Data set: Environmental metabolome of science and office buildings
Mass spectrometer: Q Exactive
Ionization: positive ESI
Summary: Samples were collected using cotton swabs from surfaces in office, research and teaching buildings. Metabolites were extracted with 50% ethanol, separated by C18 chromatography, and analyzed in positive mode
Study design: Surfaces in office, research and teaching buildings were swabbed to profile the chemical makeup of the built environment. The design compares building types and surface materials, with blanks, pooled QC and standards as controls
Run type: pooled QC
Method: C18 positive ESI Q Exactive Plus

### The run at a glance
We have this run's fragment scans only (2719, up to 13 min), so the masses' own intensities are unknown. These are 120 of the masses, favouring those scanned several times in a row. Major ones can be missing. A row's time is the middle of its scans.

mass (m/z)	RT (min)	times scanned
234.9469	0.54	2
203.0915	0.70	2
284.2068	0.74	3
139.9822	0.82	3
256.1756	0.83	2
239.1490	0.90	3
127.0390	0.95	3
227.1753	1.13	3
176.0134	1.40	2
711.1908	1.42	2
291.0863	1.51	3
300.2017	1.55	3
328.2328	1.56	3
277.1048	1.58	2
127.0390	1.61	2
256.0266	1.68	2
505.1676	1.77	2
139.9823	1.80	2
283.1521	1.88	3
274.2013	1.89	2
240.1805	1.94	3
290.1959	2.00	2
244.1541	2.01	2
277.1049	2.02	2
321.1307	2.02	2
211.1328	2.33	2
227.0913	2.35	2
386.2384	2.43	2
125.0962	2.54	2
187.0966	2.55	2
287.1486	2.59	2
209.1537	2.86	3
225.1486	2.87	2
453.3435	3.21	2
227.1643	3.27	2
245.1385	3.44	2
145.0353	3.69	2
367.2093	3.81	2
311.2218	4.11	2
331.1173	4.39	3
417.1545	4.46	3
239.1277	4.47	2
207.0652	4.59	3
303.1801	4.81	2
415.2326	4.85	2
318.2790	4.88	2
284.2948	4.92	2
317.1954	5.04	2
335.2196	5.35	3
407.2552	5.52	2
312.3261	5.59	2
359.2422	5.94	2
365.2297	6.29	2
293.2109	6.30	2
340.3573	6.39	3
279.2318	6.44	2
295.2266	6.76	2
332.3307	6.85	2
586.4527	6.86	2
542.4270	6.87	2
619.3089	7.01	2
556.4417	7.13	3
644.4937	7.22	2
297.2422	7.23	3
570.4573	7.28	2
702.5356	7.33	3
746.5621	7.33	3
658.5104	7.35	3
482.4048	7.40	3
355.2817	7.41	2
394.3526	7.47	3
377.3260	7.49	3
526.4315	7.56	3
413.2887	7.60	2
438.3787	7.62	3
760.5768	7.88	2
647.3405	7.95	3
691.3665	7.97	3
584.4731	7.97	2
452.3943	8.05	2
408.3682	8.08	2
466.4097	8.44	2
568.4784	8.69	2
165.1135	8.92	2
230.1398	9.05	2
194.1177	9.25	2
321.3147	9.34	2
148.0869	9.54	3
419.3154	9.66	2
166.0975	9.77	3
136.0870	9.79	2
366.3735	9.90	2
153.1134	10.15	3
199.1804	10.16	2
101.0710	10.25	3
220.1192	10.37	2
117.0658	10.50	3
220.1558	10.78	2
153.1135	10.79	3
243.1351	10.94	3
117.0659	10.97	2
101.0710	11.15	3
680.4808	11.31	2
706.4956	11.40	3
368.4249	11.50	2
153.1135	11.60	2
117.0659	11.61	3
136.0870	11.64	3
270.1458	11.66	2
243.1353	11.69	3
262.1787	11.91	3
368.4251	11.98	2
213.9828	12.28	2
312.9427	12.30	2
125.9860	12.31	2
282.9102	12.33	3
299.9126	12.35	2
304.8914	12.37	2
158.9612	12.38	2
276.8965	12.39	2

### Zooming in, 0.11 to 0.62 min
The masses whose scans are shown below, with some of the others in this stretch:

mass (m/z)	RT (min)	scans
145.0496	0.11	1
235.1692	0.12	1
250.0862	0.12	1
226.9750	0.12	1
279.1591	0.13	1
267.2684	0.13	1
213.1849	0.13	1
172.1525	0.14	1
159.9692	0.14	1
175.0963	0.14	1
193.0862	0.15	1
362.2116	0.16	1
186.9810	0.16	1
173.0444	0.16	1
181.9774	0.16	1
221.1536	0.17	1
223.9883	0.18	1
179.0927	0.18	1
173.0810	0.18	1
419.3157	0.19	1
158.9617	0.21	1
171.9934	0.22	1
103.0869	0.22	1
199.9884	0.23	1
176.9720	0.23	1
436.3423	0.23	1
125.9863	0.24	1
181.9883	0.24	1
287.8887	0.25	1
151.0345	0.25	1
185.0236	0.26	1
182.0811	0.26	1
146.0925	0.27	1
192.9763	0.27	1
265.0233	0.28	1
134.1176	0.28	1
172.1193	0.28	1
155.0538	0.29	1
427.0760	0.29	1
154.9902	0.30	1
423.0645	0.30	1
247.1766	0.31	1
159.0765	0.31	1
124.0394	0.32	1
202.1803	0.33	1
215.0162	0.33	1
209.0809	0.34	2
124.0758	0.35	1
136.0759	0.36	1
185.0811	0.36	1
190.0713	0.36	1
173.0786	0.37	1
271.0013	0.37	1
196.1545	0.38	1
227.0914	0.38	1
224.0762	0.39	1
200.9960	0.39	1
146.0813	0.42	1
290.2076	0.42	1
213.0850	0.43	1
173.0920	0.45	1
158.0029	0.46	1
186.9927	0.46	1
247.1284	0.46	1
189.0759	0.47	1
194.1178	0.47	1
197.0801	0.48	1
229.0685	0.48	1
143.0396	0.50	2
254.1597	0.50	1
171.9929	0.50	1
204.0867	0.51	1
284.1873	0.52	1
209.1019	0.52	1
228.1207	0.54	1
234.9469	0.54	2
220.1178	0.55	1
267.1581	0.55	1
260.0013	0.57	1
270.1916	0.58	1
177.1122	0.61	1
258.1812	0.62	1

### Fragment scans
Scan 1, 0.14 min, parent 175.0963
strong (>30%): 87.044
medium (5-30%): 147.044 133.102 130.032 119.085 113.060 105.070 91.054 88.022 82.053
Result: Best ion formula, uncertain: C8H15O4+.

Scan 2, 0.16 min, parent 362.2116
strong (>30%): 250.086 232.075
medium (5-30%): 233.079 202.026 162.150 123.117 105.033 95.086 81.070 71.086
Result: Likely Octocrylene, CCCCC(CC)COC(=O)C(C#N)=C(c1ccccc1)c1ccccc1 (C24H27NO2, [M+H]+). Likely class: Benzene and substituted derivatives.
Possible structures for C24H27NO2 [M+H]+ (probability): Octocrylene, CCCCC(CC)COC(=O)C(C#N)=C(c1ccccc1)c1ccccc1, p=0.78 | other, p=0.22
Annotated peaks: 250.086 = C16H12NO2+ | 232.075 = C16H10NO+ | 123.117 = C9H15+ | 105.033 = C7H5O+ | 95.086 = C7H11+ | 81.070 = C6H9+ | 71.086 = C5H11+

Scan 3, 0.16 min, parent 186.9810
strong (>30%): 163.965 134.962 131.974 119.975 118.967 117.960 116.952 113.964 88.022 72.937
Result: Likely inorganic or metal-containing ion.

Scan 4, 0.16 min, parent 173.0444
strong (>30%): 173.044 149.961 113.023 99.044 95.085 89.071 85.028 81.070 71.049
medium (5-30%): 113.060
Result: Best ion formula, uncertain: C7H9O5+.
Annotated peaks: 173.044 = precursor | 113.023 = C5H5O3+ | 99.044 = C5H7O2+ | 85.028 = C4H5O2+ | 71.049 = C4H7O+

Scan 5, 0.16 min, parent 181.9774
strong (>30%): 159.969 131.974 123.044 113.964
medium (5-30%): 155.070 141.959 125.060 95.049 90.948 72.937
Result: Reads as iron adduct ion (FeC5H6N2O2+).

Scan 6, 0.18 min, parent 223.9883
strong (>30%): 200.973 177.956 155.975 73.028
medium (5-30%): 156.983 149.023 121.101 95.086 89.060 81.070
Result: Likely inorganic or metal-containing ion. A better scan would help confirm this.

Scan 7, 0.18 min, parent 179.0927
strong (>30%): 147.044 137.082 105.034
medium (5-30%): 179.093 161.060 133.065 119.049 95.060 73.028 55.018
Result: C8H11N4O+; most likely C8H10N4O as [M+H]+. No structure assigned. A better scan would help confirm this.
Annotated peaks: 179.093 = precursor | 137.082 = C6H9N4+ | 95.060 = C5H7N2+ | 55.018 = C3H3O+

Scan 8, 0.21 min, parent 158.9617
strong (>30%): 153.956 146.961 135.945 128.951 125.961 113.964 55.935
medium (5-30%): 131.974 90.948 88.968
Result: Likely salt cluster ion.

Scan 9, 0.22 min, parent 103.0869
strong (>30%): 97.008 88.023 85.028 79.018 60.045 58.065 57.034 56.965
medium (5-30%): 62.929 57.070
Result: Best ion formula, uncertain: C4H11N2O+. The call may need more than this one scan.

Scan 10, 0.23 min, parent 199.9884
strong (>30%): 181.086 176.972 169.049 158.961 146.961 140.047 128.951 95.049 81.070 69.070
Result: Reads as iron adduct ion (FeC5H8N2O3+). A better scan would help confirm this.

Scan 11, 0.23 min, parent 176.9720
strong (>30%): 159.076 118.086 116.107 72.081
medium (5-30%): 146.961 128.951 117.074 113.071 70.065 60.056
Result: Reads as iron adduct ion (FeC3H7NO4+). A better scan would help confirm this.

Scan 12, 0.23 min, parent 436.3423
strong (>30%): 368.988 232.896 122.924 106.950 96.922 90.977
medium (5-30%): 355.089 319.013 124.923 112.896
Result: Best ion formula, uncertain: C26H46NO4+. Much of the strong signal is not assigned to this ion.

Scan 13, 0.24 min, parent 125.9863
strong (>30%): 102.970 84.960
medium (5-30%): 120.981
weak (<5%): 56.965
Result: Reads as calcium adduct ion (CaC3H4NO2+).

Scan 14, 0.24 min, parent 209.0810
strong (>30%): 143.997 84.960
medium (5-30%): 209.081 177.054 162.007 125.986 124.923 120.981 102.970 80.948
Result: Best ion formula, uncertain: C11H13O4+. A better scan would help confirm this. Much of the strong signal is not assigned to this ion.

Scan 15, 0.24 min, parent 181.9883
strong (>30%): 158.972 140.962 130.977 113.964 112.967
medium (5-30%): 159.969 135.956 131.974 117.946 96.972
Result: Likely inorganic or metal-containing ion. A better scan would help confirm this.

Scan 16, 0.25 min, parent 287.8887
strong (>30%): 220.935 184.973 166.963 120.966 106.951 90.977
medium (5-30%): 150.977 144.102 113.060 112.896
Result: Likely inorganic or metal-containing ion.

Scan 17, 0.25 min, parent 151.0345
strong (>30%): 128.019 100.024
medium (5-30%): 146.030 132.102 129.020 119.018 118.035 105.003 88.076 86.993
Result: Reads as magnesium adduct ion (MgC5H7N2O2+).

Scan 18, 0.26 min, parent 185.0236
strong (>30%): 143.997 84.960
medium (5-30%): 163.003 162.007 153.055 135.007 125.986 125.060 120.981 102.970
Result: Reads as calcium adduct ion (CaC5H9N2O3+).

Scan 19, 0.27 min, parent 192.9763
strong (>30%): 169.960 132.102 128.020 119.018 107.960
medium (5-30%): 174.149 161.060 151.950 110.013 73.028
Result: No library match. No formula scored well.

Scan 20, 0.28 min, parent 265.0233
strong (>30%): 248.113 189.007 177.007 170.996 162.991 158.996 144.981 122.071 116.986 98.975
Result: Reads as calcium adduct ion (CaC7H13O8+). A better scan would help confirm this.

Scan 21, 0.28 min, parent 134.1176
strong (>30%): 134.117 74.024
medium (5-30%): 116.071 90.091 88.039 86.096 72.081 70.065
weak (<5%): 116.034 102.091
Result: Best ion formula, uncertain: C6H16NO2+.

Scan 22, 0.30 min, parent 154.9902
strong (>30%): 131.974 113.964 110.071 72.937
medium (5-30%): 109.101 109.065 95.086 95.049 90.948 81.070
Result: Reads as iron adduct ion (FeC4H7N2O+). A better scan would help confirm this.

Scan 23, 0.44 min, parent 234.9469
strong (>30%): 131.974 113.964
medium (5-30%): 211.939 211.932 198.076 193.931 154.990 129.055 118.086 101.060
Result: Likely inorganic or metal-containing ion. A better scan would help confirm this.

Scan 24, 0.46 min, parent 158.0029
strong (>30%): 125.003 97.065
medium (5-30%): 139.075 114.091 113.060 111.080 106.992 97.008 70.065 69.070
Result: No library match. No formula scored well.

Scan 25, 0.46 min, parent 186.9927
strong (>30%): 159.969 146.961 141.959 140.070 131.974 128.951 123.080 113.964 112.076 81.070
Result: Likely inorganic or metal-containing ion.

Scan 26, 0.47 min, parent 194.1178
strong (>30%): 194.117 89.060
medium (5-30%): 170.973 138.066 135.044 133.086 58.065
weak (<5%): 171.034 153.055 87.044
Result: C11H16NO2+; most likely C11H15NO2 as [M+H]+. No structure assigned.
Annotated peaks: 194.117 = precursor | 135.044 = C8H7O2+ | 87.044 = C4H7O2+ | 58.065 = C3H8N+

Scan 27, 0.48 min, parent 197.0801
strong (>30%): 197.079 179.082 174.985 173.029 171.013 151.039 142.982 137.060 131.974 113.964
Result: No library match. No formula scored well. Neutral losses: C2H6O to 151.039, C2H4O2 to 137.060. Small ions: 137.060 C8H9O2+.

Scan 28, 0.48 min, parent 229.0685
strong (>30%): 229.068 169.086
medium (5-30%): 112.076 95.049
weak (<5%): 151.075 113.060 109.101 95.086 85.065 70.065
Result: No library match. No formula scored well. Small ions: 113.060 C6H9O2+, 85.065 C5H9O+, 70.065 C4H8N+.

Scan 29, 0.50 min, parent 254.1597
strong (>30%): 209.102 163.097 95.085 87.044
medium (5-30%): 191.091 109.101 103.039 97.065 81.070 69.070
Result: Best ion formula, uncertain: C10H24NO6+.
Annotated peaks: 209.102 = C8H17O6+ | 191.091 = C8H15O5+ | 163.097 = C7H15O4+ | 109.101 = C8H13+ | 103.039 = C4H7O3+ | 97.065 = C6H9O+ | 95.085 = C7H11+ | 87.044 = C4H7O2+ | 81.070 = C6H9+ | 69.070 = C5H9+

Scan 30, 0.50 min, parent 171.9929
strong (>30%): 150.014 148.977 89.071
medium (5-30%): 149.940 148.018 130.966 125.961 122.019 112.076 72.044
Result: Likely inorganic or metal-containing ion. A better scan would help confirm this.

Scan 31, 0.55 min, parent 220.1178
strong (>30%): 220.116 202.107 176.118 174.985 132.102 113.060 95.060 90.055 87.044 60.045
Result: [M+H]+ of C9H17NO5; probably pantothenic acid, CC(C)(CO)C(O)C(=O)NCCC(=O)O or a near isomer.
Possible structures for C9H17NO5 [M+H]+ (probability): pantothenic acid, CC(C)(CO)C(O)C(=O)NCCC(=O)O, p=0.48 | CC(C)(CO)C(O)C(=O)OCCC(N)=O, p=0.06 | other, p=0.46
Annotated peaks: 220.116 = precursor | 202.107 = C9H16NO4+ | 132.102 = C6H14NO2+ | 113.060 = C6H9O2+ | 90.055 = C3H8NO2+ | 87.044 = C4H7O2+ | 60.045 = C2H6NO+

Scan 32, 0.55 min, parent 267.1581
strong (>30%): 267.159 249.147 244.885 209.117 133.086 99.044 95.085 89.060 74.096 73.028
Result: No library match. No formula scored well. Neutral losses: H2O to 249.147. Small ions: 133.086 C6H13O3+, 99.044 C5H7O2+, 95.085 C7H11+, 89.060 C4H9O2+, 74.096 C4H12N+, 73.028 C3H5O2+.

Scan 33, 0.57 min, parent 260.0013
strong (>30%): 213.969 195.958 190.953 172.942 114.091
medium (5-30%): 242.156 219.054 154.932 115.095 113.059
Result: Likely inorganic or metal-containing ion. A better scan would help confirm this.

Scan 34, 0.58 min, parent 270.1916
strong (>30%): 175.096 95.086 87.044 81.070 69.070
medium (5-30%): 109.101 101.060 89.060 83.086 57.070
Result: Best ion formula, uncertain: C11H28NO6+. A better scan would help confirm this.
Annotated peaks: 175.096 = C8H15O4+ | 109.101 = C8H13+ | 101.060 = C5H9O2+ | 95.086 = C7H11+ | 89.060 = C4H9O2+ | 87.044 = C4H7O2+ | 83.086 = C6H11+ | 81.070 = C6H9+ | 69.070 = C5H9+ | 57.070 = C4H9+

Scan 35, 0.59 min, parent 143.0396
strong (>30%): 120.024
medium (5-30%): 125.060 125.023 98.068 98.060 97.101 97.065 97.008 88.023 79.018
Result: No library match. No formula scored well. Small ions: 98.060 C5H8NO+, 97.065 C6H9O+.

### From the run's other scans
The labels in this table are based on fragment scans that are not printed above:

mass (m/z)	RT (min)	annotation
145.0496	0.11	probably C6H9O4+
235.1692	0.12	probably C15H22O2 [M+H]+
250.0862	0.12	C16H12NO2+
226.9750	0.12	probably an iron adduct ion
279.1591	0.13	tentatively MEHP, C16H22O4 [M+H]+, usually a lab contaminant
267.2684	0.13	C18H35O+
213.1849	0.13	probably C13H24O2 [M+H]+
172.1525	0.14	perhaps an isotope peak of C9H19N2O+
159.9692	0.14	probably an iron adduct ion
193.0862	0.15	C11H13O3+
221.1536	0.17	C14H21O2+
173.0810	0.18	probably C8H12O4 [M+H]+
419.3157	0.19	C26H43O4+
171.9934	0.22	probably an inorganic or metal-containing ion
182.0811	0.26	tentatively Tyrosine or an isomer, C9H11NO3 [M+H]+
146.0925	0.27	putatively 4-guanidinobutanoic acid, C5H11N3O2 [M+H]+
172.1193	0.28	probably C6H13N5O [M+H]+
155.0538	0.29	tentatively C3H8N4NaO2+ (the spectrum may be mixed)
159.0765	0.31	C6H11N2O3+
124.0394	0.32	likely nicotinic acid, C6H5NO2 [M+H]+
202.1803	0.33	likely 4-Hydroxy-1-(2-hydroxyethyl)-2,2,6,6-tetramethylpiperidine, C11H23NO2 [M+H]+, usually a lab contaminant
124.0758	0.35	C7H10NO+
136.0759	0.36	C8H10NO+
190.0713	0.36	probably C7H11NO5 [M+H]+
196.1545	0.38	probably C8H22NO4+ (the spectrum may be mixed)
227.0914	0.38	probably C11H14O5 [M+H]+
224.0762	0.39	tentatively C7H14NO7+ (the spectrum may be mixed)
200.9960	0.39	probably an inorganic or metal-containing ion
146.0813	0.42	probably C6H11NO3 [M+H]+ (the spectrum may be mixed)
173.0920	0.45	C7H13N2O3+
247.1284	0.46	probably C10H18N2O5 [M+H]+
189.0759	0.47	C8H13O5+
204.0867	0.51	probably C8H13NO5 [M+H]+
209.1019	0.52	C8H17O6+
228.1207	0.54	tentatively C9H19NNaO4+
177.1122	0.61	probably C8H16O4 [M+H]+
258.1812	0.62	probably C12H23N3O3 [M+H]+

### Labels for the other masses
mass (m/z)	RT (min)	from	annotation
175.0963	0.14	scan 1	tentatively C8H15O4+
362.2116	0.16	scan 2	likely Octocrylene, C24H27NO2 [M+H]+, usually a lab contaminant
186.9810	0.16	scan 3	probably an inorganic or metal-containing ion
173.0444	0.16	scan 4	tentatively C7H9O5+
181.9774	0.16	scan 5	probably an iron adduct ion
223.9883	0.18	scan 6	probably an inorganic or metal-containing ion
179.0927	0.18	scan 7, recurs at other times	probably C8H10N4O [M+H]+ (perhaps background, or a peak's tail)
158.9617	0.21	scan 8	probably a salt cluster ion
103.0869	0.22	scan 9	tentatively C4H11N2O+
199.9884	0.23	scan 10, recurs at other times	probably an iron adduct ion (perhaps background, or a peak's tail)
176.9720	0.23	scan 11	probably an iron adduct ion
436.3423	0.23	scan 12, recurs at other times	tentatively C26H46NO4+ (the spectrum may be mixed) (perhaps background, or a peak's tail)
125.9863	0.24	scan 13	probably a calcium adduct ion
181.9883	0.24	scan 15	probably an inorganic or metal-containing ion
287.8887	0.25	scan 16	probably an inorganic or metal-containing ion
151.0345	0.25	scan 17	probably a magnesium adduct ion
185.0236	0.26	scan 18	probably a calcium adduct ion
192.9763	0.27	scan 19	not assigned
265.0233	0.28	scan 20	probably a calcium adduct ion
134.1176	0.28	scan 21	tentatively C6H16NO2+
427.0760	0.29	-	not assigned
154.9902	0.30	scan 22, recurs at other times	probably an iron adduct ion (perhaps background, or a peak's tail)
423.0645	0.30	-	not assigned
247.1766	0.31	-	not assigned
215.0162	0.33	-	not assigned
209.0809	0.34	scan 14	tentatively C11H13O4+ (the spectrum may be mixed)
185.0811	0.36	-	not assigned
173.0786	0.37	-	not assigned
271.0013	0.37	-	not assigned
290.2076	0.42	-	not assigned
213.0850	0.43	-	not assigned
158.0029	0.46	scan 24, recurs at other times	not assigned (perhaps background, or a peak's tail)
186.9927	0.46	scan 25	probably an inorganic or metal-containing ion
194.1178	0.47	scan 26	probably C11H15NO2 [M+H]+
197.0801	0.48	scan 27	not assigned
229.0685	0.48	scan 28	not assigned
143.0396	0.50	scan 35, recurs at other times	not assigned (perhaps background, or a peak's tail)
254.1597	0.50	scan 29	tentatively C10H24NO6+
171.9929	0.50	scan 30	probably an inorganic or metal-containing ion
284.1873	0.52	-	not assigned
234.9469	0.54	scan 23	probably an inorganic or metal-containing ion
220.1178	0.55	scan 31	likely pantothenic acid or an isomer, C9H17NO5 [M+H]+
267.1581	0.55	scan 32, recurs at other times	not assigned (perhaps background, or a peak's tail)
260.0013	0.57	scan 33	probably an inorganic or metal-containing ion
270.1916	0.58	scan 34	tentatively C11H28NO6+